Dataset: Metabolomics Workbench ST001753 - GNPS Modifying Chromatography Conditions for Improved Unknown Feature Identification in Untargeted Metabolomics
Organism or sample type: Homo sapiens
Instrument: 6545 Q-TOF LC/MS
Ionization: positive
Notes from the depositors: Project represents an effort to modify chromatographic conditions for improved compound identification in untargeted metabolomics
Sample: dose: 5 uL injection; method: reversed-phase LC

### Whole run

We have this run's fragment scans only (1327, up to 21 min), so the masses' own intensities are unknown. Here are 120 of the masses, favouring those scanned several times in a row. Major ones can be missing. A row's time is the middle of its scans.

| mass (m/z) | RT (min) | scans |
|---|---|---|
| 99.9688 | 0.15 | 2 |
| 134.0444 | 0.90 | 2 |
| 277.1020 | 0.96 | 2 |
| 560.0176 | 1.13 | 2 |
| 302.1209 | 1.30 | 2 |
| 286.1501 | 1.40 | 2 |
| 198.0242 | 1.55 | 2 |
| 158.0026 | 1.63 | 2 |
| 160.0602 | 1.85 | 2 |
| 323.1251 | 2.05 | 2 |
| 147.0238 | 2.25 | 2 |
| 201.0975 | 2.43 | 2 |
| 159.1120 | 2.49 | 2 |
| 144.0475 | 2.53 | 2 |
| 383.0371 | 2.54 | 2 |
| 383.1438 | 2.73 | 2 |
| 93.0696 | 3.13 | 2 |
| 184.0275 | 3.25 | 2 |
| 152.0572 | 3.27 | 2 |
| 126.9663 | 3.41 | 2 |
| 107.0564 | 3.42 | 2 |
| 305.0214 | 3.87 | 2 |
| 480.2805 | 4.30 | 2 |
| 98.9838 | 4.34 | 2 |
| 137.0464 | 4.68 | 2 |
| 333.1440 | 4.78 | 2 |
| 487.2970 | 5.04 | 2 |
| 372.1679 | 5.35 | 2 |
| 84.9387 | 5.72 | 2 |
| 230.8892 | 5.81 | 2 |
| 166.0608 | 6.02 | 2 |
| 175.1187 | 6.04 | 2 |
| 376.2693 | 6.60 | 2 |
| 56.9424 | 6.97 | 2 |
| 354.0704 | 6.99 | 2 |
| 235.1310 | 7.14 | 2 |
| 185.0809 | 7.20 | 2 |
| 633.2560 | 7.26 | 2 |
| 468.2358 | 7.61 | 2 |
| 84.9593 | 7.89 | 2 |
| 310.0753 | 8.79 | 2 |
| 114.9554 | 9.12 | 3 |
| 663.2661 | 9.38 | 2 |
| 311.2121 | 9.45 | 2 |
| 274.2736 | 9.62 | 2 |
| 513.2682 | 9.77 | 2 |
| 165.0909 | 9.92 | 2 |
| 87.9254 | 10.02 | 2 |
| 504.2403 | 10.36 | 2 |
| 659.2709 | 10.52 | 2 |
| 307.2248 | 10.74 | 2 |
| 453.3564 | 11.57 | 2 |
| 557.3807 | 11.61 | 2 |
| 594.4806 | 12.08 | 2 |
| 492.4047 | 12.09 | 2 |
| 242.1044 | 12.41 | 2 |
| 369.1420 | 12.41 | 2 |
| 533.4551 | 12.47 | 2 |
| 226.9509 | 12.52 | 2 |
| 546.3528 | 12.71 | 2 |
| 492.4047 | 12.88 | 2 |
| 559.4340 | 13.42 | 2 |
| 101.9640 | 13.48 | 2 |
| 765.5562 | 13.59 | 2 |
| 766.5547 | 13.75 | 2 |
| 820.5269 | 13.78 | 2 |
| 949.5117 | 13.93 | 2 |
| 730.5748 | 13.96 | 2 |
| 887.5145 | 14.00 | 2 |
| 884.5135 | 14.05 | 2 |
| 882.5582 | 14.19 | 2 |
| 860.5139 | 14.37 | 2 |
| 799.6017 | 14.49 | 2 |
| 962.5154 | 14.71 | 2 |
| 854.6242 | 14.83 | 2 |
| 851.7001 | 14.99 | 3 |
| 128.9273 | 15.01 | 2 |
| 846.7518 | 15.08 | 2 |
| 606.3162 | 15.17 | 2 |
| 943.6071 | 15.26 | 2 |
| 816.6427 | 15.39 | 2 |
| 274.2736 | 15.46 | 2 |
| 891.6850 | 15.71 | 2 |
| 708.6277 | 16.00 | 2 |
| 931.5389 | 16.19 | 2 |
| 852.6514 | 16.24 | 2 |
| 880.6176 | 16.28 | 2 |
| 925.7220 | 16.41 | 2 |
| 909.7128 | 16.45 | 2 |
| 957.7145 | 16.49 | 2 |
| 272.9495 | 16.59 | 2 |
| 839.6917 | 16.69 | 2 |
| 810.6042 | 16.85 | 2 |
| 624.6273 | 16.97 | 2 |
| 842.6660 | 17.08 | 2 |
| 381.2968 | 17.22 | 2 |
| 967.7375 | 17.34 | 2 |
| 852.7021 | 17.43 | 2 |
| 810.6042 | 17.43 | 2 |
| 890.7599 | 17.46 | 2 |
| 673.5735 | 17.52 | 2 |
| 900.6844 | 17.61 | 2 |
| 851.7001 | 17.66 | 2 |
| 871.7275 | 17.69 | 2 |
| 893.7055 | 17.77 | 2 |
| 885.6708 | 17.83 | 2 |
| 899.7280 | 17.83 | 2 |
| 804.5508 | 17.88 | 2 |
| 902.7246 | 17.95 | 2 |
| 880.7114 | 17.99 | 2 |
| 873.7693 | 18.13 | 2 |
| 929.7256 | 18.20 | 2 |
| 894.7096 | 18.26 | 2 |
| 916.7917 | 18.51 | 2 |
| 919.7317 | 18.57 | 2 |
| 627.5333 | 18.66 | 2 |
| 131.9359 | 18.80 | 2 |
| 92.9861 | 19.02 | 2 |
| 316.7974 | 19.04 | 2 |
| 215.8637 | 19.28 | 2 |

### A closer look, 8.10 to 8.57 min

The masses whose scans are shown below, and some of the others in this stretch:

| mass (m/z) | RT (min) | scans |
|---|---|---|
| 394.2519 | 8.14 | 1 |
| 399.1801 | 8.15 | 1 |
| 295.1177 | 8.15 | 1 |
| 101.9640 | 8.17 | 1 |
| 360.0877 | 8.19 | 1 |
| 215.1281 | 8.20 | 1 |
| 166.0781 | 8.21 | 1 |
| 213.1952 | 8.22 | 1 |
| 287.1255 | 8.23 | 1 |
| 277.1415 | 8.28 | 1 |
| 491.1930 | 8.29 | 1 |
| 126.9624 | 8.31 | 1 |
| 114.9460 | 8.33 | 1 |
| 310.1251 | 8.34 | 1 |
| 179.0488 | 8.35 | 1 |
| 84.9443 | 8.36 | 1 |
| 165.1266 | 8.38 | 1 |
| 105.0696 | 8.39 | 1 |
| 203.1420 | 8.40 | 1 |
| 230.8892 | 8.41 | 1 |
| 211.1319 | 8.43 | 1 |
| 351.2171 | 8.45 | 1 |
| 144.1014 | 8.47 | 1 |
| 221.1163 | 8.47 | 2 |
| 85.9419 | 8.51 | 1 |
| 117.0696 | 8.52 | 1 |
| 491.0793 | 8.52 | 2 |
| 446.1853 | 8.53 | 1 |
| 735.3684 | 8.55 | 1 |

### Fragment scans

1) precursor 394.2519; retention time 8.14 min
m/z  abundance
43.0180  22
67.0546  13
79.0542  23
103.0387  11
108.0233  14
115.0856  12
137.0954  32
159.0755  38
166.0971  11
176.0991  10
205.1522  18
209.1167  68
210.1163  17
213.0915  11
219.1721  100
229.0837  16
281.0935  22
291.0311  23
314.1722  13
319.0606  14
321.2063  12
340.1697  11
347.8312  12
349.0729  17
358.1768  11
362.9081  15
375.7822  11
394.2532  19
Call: Small ions: 115.0856 C5H11N2O+, 103.0387 C4H7O3+, 79.0542 C6H7+, 67.0546 C5H7+, 43.0180 C2H3O+. Formula: undetermined. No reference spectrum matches.

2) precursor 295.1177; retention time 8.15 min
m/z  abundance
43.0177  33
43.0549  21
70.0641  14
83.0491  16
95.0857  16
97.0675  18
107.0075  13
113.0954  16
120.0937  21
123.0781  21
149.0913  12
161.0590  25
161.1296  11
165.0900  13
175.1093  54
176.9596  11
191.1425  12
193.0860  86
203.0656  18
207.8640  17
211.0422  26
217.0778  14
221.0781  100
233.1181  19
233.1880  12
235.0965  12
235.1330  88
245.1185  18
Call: Losses from the precursor: C2H4O2 to 235.0965. Small ions: 149.0913 C5H13N2O3+, 95.0857 C7H11+, 70.0641 C4H8N+, 43.0549 C3H7+, 43.0177 C2H3O+. Formula: undetermined. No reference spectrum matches.

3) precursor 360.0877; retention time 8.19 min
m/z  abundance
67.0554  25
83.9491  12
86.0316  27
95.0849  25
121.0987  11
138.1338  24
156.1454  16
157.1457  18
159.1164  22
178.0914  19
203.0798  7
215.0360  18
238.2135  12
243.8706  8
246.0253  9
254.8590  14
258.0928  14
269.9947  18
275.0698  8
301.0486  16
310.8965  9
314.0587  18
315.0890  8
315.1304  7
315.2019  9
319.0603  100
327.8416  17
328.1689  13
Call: Small ions: 159.1164 C12H15+, 95.0849 C7H11+. Formula: undetermined. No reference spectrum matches.

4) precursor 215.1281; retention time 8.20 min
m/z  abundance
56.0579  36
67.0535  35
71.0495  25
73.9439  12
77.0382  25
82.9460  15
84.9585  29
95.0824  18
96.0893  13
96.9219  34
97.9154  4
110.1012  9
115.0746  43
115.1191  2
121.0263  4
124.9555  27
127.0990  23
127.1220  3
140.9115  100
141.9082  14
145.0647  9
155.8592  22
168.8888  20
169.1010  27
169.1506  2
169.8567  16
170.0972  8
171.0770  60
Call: Small ions: 170.0972 C12H12N+. Formula: undetermined. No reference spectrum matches.

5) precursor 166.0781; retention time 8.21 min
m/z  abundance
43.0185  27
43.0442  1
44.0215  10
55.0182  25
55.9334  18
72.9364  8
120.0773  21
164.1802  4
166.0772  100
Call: Formula: undetermined. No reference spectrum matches.

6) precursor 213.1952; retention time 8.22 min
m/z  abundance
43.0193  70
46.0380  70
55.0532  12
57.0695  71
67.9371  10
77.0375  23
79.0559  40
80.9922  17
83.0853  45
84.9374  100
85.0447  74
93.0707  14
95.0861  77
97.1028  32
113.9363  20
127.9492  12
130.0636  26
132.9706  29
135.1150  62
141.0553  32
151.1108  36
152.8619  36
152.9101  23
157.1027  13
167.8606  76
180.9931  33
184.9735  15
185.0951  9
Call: Small ions: 95.0861 C7H11+, 83.0853 C6H11+, 57.0695 C4H9+, 55.0532 C4H7+. Formula: undetermined. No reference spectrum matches.

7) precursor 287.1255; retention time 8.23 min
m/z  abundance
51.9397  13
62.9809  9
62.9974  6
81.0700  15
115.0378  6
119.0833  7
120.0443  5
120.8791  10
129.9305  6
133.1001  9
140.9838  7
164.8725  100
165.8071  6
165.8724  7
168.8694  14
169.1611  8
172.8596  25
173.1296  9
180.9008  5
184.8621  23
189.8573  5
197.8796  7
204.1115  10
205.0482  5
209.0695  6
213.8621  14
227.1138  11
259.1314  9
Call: Best ion formula, uncertain: C15H20NaO4+. Some main peaks are unassigned, so the spectrum may be mixed.

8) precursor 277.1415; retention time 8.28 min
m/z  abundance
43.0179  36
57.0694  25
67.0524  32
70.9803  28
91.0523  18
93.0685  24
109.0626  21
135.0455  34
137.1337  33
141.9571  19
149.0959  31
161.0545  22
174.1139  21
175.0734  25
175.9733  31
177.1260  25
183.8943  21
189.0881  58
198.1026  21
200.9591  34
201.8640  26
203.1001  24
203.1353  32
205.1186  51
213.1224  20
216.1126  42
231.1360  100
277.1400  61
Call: Losses from the precursor: CH2O2 to 231.1360. Small ions: 57.0694 C4H9+, 43.0179 C2H3O+. Formula: undetermined. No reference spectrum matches.

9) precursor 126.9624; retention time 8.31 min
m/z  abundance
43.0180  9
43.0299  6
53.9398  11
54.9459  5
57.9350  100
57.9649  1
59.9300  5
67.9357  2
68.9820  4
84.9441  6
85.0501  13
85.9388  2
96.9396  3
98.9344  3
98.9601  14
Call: Likely inorganic or metal-containing ion. (p = 0.80)

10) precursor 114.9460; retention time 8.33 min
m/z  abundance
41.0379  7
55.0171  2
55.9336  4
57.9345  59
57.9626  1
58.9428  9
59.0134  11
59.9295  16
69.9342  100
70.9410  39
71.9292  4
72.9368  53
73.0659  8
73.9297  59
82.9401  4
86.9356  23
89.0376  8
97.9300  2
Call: Likely inorganic or metal-containing ion. (p = 0.80)

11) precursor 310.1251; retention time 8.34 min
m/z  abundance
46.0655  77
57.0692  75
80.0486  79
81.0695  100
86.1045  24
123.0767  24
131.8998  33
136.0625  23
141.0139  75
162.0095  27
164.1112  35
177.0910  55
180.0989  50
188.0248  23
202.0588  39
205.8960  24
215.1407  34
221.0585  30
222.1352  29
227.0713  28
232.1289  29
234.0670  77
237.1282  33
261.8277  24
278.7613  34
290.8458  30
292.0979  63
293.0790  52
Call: Small ions: 81.0695 C6H9+, 57.0692 C4H9+, 46.0655 C2H8N+. Formula: undetermined. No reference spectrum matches.

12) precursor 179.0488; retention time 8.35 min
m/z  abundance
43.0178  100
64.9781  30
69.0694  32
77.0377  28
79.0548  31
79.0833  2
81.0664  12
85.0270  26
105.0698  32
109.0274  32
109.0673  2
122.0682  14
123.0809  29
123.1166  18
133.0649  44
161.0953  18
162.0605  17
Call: Small ions: 105.0698 C8H9+, 43.0178 C2H3O+. Formula: undetermined. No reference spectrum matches.

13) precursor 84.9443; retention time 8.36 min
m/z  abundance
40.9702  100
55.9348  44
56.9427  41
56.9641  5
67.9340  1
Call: Likely inorganic or metal-containing ion. (p = 0.80)

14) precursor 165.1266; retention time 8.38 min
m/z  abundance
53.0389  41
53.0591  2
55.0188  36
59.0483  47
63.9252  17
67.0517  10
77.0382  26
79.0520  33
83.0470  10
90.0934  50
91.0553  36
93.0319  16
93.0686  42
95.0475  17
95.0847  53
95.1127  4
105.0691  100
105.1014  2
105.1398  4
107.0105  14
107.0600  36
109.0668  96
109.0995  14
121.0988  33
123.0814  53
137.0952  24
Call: Likely formula C11H16O ([M+H]+, ion C11H17O+). (p = 0.85).
Annotated peaks:
  137.0952 = C9H13O+
  123.0814 = C8H11O+
  105.0691 = C8H9+
  95.0847 = C7H11+
  93.0686 = C7H9+
  91.0553 = C7H7+
  77.0382 = C6H5+
  59.0483 = C3H7O+
  55.0188 = C3H3O+
  53.0389 = C4H5+
Chance of each structure for C11H16O [M+H]+:
  Jasmone, CCC=CCC1=C(C)CCC1=O 0.32
  2-Methyl-3-(2-pentenyl)-2-cyclopenten-1-one, CCC=CCC1=C(C)C(=O)CC1 0.07
  8a-methyl-1,4,5,6,7,8-hexahydroazulen-2-one, CC12CCCCCC1=CC(=O)C2 0.04
  not listed 0.57

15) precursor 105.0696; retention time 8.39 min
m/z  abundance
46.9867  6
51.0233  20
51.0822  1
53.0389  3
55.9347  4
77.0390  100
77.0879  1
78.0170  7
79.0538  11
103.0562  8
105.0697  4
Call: The ion is C8H9+. (p = 1.00).
Annotated peaks:
  105.0697 = precursor
  79.0538 = C6H7+
  77.0390 = C6H5+
  51.0233 = C4H3+

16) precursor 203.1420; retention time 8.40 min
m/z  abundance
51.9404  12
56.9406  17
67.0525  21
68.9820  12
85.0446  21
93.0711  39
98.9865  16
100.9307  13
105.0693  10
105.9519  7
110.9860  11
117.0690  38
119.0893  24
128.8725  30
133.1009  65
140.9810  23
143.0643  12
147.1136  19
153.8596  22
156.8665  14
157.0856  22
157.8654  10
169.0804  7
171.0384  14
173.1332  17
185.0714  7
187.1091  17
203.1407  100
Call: Small ions: 173.1332 C13H17+, 133.1009 C10H13+, 105.0693 C8H9+. Formula: undetermined. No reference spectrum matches.

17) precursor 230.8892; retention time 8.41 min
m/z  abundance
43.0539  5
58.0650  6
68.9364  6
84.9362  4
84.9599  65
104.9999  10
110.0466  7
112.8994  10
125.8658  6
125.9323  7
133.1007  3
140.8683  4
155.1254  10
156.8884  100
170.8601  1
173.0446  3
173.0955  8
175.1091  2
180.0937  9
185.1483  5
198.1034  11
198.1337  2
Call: Losses from the precursor: C2H2O3 to 156.8884. Formula: undetermined. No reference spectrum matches.

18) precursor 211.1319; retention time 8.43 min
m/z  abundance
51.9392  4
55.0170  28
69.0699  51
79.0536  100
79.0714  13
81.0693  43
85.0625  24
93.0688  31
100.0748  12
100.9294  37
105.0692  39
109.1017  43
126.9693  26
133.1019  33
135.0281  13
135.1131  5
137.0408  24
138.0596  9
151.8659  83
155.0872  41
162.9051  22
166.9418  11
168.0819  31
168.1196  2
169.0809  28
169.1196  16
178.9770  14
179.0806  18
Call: Small ions: 133.1019 C10H13+, 109.1017 C8H13+, 105.0692 C8H9+, 81.0693 C6H9+, 79.0536 C6H7+, 69.0699 C5H9+, 55.0170 C3H3O+. Formula: undetermined. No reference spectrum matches.

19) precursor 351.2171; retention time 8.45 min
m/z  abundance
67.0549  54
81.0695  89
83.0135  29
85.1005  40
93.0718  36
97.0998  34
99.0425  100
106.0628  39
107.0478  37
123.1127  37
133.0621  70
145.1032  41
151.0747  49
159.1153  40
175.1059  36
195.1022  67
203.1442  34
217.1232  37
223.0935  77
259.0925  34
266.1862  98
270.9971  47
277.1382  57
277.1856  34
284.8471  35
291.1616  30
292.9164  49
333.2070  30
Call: Likely formula C20H30O5 ([M+H]+, ion C20H31O5+).

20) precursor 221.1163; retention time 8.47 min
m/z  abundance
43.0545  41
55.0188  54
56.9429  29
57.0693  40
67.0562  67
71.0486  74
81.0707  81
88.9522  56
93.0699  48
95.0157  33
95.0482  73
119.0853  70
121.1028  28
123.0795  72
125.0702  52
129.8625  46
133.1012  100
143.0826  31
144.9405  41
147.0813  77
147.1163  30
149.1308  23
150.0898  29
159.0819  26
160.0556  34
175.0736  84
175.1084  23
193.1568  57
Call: Best ion formula, uncertain: C13H17O3+.

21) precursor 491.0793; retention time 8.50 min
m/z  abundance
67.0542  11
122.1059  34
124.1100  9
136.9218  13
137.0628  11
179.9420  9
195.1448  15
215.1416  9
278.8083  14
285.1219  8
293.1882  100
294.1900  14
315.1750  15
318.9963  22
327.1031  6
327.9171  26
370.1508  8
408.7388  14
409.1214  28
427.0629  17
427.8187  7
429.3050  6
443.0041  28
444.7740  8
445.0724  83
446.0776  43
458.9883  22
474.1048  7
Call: Losses from the precursor: CH2O2 to 445.0724, CH2O2 + H2O to 427.0629. Small ions: 67.0542 C5H7+. Formula: undetermined. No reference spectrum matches.

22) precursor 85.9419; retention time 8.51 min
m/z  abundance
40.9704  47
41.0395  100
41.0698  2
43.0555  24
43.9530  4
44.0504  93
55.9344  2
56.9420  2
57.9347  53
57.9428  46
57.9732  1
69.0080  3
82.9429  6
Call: Formula: undetermined. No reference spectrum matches.

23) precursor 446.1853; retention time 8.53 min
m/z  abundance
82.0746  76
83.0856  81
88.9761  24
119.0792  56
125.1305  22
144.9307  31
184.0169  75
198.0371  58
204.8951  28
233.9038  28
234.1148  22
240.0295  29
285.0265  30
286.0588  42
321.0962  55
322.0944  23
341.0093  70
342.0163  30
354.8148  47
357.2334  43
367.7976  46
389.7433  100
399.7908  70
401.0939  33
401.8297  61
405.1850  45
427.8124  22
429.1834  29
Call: Likely formula C21H27N5O4S ([M+H]+, ion C21H28N5O4S+). Some main peaks are unassigned, so the spectrum may be mixed.

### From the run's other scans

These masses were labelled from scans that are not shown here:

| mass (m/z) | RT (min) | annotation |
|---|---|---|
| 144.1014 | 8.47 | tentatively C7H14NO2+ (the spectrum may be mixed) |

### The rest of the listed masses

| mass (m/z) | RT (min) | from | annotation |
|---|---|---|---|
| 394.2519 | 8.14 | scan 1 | unlabelled |
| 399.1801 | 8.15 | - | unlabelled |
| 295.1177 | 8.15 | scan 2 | unlabelled |
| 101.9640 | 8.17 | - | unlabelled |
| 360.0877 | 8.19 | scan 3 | unlabelled |
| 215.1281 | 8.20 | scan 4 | unlabelled |
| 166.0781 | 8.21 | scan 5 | unlabelled |
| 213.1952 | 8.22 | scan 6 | unlabelled |
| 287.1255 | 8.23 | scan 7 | tentatively C15H20NaO4+ (the spectrum may be mixed) |
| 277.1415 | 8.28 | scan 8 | unlabelled |
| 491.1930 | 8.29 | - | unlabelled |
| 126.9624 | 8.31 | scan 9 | probably an inorganic or metal-containing ion |
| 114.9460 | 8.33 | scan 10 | probably an inorganic or metal-containing ion |
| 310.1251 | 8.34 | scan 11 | unlabelled |
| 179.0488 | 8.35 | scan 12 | unlabelled |
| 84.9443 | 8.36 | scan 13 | probably an inorganic or metal-containing ion |
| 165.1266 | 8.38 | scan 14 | probably C11H16O [M+H]+ |
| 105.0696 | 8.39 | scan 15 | C8H9+ |
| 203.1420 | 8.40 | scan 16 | unlabelled |
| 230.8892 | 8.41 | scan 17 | unlabelled |
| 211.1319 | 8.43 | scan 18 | unlabelled |
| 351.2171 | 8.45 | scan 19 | probably C20H30O5 [M+H]+ |
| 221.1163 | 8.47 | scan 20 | tentatively C13H17O3+ |
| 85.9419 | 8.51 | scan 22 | unlabelled |
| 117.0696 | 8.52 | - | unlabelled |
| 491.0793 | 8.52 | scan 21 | unlabelled |
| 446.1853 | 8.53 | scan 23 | probably C21H27N5O4S [M+H]+ (the spectrum may be mixed) |
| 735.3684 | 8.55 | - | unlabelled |